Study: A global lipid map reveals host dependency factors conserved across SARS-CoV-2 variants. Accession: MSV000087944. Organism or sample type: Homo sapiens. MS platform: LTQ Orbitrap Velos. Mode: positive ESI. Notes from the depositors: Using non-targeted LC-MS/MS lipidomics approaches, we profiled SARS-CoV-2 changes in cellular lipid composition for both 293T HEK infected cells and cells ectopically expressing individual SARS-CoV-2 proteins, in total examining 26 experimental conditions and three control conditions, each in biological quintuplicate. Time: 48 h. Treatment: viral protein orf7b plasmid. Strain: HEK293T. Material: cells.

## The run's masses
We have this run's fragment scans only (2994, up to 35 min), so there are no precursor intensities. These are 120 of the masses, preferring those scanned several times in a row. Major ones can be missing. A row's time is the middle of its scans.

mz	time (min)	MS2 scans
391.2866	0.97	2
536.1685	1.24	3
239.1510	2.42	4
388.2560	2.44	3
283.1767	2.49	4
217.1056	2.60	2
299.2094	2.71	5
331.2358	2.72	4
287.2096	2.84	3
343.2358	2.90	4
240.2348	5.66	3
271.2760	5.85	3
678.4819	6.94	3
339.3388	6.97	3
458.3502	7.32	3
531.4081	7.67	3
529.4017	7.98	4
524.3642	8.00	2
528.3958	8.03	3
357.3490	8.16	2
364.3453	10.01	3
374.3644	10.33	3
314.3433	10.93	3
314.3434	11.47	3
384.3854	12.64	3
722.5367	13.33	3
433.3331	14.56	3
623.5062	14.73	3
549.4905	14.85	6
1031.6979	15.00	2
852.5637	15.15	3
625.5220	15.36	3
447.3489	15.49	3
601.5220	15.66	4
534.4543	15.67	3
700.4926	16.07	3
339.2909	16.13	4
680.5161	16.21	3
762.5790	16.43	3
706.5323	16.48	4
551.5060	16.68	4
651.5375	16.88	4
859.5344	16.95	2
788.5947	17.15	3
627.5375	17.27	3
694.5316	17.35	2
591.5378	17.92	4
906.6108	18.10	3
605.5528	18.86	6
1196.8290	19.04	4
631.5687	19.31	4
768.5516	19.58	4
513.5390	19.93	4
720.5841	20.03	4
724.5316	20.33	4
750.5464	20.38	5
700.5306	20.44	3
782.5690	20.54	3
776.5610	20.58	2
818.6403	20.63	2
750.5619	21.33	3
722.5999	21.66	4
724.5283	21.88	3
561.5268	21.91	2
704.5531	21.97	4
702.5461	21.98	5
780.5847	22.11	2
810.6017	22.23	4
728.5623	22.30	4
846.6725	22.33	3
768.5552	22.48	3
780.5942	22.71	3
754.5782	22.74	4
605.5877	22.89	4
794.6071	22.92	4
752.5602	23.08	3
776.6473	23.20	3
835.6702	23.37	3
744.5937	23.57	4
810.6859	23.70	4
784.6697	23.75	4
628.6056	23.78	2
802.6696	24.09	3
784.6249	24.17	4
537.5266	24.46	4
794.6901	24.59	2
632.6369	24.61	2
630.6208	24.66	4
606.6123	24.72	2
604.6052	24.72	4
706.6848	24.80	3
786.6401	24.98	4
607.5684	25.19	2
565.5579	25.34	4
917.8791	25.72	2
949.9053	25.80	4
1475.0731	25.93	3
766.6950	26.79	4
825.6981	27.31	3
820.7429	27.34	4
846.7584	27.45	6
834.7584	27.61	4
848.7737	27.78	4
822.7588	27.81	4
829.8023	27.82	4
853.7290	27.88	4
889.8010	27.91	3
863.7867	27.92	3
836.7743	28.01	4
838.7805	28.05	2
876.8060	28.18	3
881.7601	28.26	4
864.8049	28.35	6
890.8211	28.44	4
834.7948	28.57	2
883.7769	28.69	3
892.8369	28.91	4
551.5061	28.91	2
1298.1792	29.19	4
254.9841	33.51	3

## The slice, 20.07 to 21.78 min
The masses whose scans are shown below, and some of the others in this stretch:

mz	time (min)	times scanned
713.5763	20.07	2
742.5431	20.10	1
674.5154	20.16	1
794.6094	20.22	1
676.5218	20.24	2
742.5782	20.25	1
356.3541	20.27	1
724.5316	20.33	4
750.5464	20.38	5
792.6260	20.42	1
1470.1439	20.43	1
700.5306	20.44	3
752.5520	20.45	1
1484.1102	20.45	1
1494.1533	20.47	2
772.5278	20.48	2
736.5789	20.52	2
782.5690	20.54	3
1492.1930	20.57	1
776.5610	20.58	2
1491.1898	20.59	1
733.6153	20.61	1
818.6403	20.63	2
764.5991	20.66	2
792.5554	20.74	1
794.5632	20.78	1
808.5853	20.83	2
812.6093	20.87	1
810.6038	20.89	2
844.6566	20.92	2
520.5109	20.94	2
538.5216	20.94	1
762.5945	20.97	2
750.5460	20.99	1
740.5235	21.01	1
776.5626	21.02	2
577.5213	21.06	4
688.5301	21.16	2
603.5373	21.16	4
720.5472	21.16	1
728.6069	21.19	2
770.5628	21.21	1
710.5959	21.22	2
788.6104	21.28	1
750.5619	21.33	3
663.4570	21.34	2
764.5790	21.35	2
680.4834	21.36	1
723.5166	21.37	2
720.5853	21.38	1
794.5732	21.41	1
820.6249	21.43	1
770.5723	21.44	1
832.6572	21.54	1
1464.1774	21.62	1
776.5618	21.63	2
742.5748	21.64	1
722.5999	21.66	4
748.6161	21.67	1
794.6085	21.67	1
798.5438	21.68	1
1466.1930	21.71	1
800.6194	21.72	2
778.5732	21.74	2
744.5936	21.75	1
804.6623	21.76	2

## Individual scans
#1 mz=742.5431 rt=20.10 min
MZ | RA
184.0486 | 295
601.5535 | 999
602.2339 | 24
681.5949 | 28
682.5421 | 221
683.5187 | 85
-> Ion formula probably C41H77NO8P+. A better scan would help confirm this.

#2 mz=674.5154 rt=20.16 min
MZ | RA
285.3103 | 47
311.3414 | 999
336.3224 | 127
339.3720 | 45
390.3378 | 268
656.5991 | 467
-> Ion formula probably C37H73NO7P+. Some main peaks are unassigned, so the spectrum may be mixed.

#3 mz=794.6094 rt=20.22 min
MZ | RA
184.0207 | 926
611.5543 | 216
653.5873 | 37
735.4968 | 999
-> Ion formula probably C46H85NO7P+. A better scan would help confirm this. Some main peaks are unassigned, so the spectrum may be mixed.

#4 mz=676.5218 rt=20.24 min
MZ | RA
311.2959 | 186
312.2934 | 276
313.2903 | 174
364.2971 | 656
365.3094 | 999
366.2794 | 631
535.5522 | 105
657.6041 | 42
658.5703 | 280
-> Ion formula probably C37H73NO7P+. The selected precursor is its M+2 isotope peak. Confidence 0.54.

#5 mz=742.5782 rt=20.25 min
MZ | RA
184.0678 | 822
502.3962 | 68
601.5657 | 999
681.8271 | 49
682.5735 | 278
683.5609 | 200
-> Ion formula probably C42H81NO7P+. A better scan would help confirm this.

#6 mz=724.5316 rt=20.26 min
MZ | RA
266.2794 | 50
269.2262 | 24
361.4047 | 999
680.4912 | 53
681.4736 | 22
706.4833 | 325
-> Composition C41H75NO7P+; not identified further. A better scan would help confirm this. Some main peaks are unassigned, so the spectrum may be mixed.

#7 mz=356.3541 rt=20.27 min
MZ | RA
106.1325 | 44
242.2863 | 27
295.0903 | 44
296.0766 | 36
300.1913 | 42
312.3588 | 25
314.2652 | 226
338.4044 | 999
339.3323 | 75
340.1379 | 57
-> Composition C22H46NO2+; not identified further. Some main peaks are unassigned, so the spectrum may be mixed.

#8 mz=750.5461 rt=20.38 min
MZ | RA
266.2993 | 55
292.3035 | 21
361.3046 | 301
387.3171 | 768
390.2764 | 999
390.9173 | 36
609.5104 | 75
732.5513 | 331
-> Ion formula probably C43H77NO7P+.

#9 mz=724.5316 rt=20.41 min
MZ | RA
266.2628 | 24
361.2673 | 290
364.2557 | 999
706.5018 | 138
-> Composition C41H75NO7P+; not identified further. A better scan would help confirm this.

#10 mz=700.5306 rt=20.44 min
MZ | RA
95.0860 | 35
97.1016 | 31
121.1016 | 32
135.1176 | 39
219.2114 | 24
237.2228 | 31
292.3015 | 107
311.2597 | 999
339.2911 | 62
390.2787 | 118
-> Probably PE O-34:3, C39H74NO7P, as [M+H]+. Confidence 0.90.

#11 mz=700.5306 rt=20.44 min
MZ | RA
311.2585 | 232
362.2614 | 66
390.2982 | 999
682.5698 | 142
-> Ion formula probably C39H75NO7P+.

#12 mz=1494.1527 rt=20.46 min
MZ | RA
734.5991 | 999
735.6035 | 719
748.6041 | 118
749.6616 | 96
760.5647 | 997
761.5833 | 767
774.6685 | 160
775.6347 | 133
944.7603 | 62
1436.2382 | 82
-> Ion formula probably C80H164N2NaO16P2+. This ion alone may not settle the call. Some main peaks are unassigned, so the spectrum may be mixed.

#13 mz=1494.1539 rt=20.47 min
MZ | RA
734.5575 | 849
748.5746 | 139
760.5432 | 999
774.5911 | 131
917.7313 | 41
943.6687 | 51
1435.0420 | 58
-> Ion formula probably C80H164N2NaO16P2+. This ion alone may not settle the call. Some main peaks are unassigned, so the spectrum may be mixed.

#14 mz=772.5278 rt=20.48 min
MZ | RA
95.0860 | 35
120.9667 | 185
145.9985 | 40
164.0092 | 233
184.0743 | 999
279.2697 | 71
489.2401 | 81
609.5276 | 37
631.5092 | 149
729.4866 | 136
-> Neutral losses: C2H8NO4P to 631.5092. Ion formula probably C43H76NNaO7P+. Confidence 0.76. Class: Glycerophospholipids.

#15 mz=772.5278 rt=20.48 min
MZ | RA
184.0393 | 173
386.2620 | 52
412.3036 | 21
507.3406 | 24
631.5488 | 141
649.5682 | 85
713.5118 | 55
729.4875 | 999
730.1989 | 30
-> A weak lead: PE O-38:6, C43H76NO7P, [M+Na]+. A better scan would help confirm this. Confidence 0.65.

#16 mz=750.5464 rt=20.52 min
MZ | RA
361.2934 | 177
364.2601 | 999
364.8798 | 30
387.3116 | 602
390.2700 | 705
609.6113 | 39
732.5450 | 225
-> Composition C43H77NO7P+; not identified further. A better scan would help confirm this.

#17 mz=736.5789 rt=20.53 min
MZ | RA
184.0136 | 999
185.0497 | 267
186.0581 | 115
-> Formula candidates: C40H84NO6P2+, score 0.10. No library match.

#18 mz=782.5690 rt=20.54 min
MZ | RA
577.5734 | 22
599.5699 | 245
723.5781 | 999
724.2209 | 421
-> Ion formula probably C42H82NNaO8P+. A better scan would help confirm this.

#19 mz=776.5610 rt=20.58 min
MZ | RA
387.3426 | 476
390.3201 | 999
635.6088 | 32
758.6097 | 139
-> Composition C45H79NO7P+; not identified further. A better scan would help confirm this.

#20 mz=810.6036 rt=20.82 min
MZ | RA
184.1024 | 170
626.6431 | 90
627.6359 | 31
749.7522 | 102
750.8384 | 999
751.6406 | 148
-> Ion formula probably C46H85NO8P+. Some main peaks are unassigned, so the spectrum may be mixed.

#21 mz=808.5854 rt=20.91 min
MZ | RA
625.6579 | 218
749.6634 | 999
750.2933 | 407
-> Ion formula probably C44H84NNaO8P+. A better scan would help confirm this. Some main peaks are unassigned, so the spectrum may be mixed.

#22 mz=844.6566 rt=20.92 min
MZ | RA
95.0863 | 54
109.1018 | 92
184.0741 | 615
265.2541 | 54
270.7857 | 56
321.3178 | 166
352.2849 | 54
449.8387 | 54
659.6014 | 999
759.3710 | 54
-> Small ions: 109.1018 C8H13+, 95.0863 C7H11+. No confident formula. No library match.

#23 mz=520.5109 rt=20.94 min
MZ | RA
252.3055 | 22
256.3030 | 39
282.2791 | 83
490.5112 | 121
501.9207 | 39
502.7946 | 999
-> Likely inorganic or metal-containing ion. A better scan would help confirm this. Confidence 0.78.

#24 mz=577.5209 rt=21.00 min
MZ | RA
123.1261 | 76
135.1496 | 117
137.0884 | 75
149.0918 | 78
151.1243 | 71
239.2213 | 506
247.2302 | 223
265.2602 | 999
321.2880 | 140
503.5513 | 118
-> Ion formula probably C37H69O4+. A better scan would help confirm this. Some main peaks are unassigned, so the spectrum may be mixed.

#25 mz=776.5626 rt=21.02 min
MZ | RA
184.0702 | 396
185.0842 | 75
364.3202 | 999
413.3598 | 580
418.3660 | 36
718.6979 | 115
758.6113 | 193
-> Ion formula probably C45H79NO7P+. A better scan would help confirm this.

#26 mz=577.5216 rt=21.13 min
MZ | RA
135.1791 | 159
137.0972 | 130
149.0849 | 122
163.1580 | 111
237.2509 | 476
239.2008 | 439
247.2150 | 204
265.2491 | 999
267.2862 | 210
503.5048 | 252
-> Ion formula probably C37H69O4+. Some main peaks are unassigned, so the spectrum may be mixed.

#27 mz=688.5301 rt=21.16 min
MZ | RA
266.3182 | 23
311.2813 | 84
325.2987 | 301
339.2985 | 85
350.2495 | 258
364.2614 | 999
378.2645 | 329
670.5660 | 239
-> Ion formula probably C38H75NO7P+. A better scan would help confirm this.

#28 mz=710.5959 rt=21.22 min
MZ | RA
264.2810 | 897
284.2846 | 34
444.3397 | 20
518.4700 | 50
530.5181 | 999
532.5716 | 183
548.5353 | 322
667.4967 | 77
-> Ion formula probably C42H80NO7+. Confidence 0.74.

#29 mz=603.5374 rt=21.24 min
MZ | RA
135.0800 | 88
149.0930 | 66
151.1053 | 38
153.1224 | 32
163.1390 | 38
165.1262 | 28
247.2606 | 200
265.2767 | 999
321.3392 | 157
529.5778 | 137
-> Ion formula probably C39H71O4+. A better scan would help confirm this. Some main peaks are unassigned, so the spectrum may be mixed.

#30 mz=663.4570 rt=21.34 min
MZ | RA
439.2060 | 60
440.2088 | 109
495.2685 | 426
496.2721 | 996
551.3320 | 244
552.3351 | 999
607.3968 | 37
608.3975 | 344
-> [M+H]+ of C42H63O4P, probably Tris(2,4-di-tert-butylphenyl)phosphate, CC(C)(C)c1ccc(OP(=O)(Oc2ccc(C(C)(C)C)cc2C(C)(C)C)Oc2ccc(C(C)(C)C)cc2C(C)(C)C)c(C(C)(C)C)c1.

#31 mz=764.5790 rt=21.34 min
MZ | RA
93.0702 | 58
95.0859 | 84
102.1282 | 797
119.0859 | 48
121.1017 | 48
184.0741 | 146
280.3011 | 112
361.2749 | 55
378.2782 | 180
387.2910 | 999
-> Small ions: 102.1282 C6H16N+, 95.0859 C7H11+, 93.0702 C7H9+. No confident formula. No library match.

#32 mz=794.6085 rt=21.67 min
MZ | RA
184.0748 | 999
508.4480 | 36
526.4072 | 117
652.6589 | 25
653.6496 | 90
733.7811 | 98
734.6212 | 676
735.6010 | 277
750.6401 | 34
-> Level 3: PC O-38:5 | C46H84NO7P | [M+H]+.

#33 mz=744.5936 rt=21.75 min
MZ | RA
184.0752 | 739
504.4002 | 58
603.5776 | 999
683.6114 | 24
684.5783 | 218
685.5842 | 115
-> Ion formula probably C42H83NO7P+.

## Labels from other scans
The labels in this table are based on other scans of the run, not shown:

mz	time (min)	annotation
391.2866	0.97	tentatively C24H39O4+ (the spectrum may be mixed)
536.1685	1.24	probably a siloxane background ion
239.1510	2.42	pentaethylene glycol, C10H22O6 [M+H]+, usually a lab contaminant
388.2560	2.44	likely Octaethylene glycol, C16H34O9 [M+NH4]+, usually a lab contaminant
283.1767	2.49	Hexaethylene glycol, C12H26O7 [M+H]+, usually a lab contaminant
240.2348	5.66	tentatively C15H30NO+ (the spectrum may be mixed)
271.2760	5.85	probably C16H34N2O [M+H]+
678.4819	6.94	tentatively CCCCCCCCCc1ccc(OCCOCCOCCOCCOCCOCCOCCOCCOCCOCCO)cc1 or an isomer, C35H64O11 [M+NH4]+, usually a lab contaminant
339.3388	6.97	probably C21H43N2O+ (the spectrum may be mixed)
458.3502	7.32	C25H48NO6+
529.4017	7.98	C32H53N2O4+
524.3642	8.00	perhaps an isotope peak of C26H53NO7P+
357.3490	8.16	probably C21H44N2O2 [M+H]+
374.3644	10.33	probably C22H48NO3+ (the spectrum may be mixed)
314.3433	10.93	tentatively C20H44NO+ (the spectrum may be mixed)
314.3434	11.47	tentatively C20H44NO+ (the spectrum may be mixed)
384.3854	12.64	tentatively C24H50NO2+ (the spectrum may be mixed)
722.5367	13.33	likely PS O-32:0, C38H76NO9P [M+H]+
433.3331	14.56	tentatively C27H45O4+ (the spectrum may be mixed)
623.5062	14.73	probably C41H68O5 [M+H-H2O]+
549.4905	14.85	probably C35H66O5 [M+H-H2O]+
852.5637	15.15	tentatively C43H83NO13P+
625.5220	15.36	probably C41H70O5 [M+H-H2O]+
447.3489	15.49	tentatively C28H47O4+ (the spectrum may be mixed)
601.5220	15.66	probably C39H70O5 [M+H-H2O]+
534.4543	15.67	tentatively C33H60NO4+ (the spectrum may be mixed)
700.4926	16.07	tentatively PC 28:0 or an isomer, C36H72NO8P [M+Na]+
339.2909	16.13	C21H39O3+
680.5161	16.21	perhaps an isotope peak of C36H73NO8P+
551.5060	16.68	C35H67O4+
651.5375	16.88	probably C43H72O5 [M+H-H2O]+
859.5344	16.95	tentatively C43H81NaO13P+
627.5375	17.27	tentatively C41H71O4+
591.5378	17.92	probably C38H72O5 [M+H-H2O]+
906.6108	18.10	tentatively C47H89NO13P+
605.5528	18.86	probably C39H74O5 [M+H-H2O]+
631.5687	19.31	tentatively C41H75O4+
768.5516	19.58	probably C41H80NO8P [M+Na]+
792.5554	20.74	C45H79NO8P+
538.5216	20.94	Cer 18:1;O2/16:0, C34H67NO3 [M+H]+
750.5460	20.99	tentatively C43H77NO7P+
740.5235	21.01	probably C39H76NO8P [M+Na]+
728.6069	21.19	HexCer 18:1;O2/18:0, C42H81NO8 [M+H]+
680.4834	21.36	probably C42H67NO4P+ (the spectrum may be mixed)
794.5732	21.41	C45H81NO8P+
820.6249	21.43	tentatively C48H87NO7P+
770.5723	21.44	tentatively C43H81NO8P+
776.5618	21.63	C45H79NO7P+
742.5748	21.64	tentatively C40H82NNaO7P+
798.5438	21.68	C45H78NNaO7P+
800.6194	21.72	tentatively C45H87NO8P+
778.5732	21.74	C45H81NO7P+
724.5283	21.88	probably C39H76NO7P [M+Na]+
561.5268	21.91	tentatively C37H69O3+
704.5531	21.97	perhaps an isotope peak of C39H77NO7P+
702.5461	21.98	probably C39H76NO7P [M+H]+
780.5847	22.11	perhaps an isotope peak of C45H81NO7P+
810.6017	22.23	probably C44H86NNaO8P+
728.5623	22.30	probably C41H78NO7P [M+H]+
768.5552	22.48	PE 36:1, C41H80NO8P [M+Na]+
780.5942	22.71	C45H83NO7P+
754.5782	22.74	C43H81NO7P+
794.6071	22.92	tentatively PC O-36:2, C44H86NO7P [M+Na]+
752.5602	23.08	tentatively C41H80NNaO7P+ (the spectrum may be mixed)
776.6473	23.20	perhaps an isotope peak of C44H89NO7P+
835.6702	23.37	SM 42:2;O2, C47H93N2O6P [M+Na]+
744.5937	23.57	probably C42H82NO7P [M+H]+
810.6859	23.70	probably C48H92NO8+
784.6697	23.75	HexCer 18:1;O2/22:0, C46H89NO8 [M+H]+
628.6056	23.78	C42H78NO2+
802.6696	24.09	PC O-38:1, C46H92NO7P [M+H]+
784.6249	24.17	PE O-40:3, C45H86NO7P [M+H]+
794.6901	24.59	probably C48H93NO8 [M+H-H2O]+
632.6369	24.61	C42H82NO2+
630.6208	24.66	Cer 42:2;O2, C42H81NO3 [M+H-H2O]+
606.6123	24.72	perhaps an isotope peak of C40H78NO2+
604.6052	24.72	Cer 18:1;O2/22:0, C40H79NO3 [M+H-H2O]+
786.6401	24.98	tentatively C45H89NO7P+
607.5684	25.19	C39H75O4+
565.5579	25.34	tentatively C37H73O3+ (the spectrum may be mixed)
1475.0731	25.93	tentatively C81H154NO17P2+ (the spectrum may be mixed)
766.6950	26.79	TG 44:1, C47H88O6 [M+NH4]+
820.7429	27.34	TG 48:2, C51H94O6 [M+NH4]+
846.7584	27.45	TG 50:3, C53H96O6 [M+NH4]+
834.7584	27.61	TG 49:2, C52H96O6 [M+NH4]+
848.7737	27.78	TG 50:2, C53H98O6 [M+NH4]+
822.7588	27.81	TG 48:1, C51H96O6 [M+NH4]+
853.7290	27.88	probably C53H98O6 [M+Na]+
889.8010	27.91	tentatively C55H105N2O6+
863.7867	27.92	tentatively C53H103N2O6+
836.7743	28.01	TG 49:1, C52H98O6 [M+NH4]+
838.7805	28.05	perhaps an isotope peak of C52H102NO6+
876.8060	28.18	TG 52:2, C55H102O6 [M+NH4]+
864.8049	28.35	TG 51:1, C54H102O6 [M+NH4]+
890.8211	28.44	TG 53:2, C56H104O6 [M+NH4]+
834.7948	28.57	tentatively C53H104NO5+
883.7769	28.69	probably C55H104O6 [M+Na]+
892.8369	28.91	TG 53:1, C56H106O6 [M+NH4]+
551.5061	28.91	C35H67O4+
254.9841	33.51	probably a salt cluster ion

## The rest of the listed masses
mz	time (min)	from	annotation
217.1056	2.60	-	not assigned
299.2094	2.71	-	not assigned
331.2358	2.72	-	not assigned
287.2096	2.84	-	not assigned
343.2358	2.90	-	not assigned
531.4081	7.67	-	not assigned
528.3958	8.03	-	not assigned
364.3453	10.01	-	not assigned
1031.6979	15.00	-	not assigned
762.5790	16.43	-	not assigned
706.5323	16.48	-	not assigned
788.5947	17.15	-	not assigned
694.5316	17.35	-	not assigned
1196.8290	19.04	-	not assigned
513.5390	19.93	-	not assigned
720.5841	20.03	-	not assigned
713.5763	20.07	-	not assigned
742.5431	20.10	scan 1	tentatively C41H77NO8P+
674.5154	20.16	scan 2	tentatively C37H73NO7P+ (the spectrum may be mixed)
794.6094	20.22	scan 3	tentatively C46H85NO7P+ (the spectrum may be mixed)
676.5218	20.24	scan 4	perhaps an isotope peak of C37H73NO7P+
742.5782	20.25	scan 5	tentatively C42H81NO7P+
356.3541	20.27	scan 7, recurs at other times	probably C22H46NO2+ (the spectrum may be mixed) (perhaps background, or a peak's tail)
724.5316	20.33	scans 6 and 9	probably C41H75NO7P+ (the spectrum may be mixed)
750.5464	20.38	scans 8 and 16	tentatively C43H77NO7P+
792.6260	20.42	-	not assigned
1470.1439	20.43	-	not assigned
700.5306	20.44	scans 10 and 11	likely PE O-34:3, C39H74NO7P [M+H]+
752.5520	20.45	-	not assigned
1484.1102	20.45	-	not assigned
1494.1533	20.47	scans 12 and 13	tentatively C80H164N2NaO16P2+ (the spectrum may be mixed)
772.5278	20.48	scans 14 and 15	tentatively PE O-38:6, C43H76NO7P [M+Na]+
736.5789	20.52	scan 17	not assigned
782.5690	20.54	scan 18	tentatively C42H82NNaO8P+
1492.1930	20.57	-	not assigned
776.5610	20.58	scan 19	probably C45H79NO7P+
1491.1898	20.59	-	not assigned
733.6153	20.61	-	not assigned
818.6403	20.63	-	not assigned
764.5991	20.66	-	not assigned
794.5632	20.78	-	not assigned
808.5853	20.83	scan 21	tentatively C44H84NNaO8P+ (the spectrum may be mixed)
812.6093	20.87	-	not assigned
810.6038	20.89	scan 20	tentatively C46H85NO8P+ (the spectrum may be mixed)
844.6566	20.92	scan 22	not assigned
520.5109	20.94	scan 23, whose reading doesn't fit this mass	not assigned
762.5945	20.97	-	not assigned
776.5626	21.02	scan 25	tentatively C45H79NO7P+
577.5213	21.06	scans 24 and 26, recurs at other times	tentatively C37H69O4+ (the spectrum may be mixed) (perhaps background, or a peak's tail)
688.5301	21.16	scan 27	tentatively C38H75NO7P+
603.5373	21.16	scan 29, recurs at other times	tentatively C39H71O4+ (the spectrum may be mixed) (perhaps background, or a peak's tail)
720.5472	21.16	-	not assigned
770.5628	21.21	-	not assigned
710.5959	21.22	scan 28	tentatively C42H80NO7+
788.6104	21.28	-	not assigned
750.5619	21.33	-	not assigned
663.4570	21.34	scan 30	likely Tris(2,4-di-tert-butylphenyl)phosphate, C42H63O4P [M+H]+, usually a lab contaminant
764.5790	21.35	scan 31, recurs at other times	not assigned (perhaps background, or a peak's tail)
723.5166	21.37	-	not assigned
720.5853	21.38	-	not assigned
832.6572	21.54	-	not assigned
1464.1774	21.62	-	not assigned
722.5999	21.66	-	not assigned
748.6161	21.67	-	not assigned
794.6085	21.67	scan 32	PC O-38:5, C46H84NO7P [M+H]+
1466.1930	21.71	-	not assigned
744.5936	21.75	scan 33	tentatively C42H83NO7P+
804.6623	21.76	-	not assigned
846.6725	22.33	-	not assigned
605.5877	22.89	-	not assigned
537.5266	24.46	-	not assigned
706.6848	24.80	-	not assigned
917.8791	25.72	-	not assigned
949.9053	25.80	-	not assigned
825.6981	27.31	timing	probably [M+Na]+ of the molecule that gives 820.7429 (TG 48:2)
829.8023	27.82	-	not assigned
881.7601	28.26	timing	probably [M+Na]+ of the molecule that gives 876.8060 (TG 52:2)
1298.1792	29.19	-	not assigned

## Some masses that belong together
- At 27.34 min, 2 masses probably come from one molecule, TG 48:2 (C51H94O6): 820.7429 [M+NH4]+ and 825.6981 [M+Na]+.
- At 28.18 min, 2 masses probably come from one molecule, TG 52:2 (C55H102O6): 876.8060 [M+NH4]+ and 881.7601 [M+Na]+.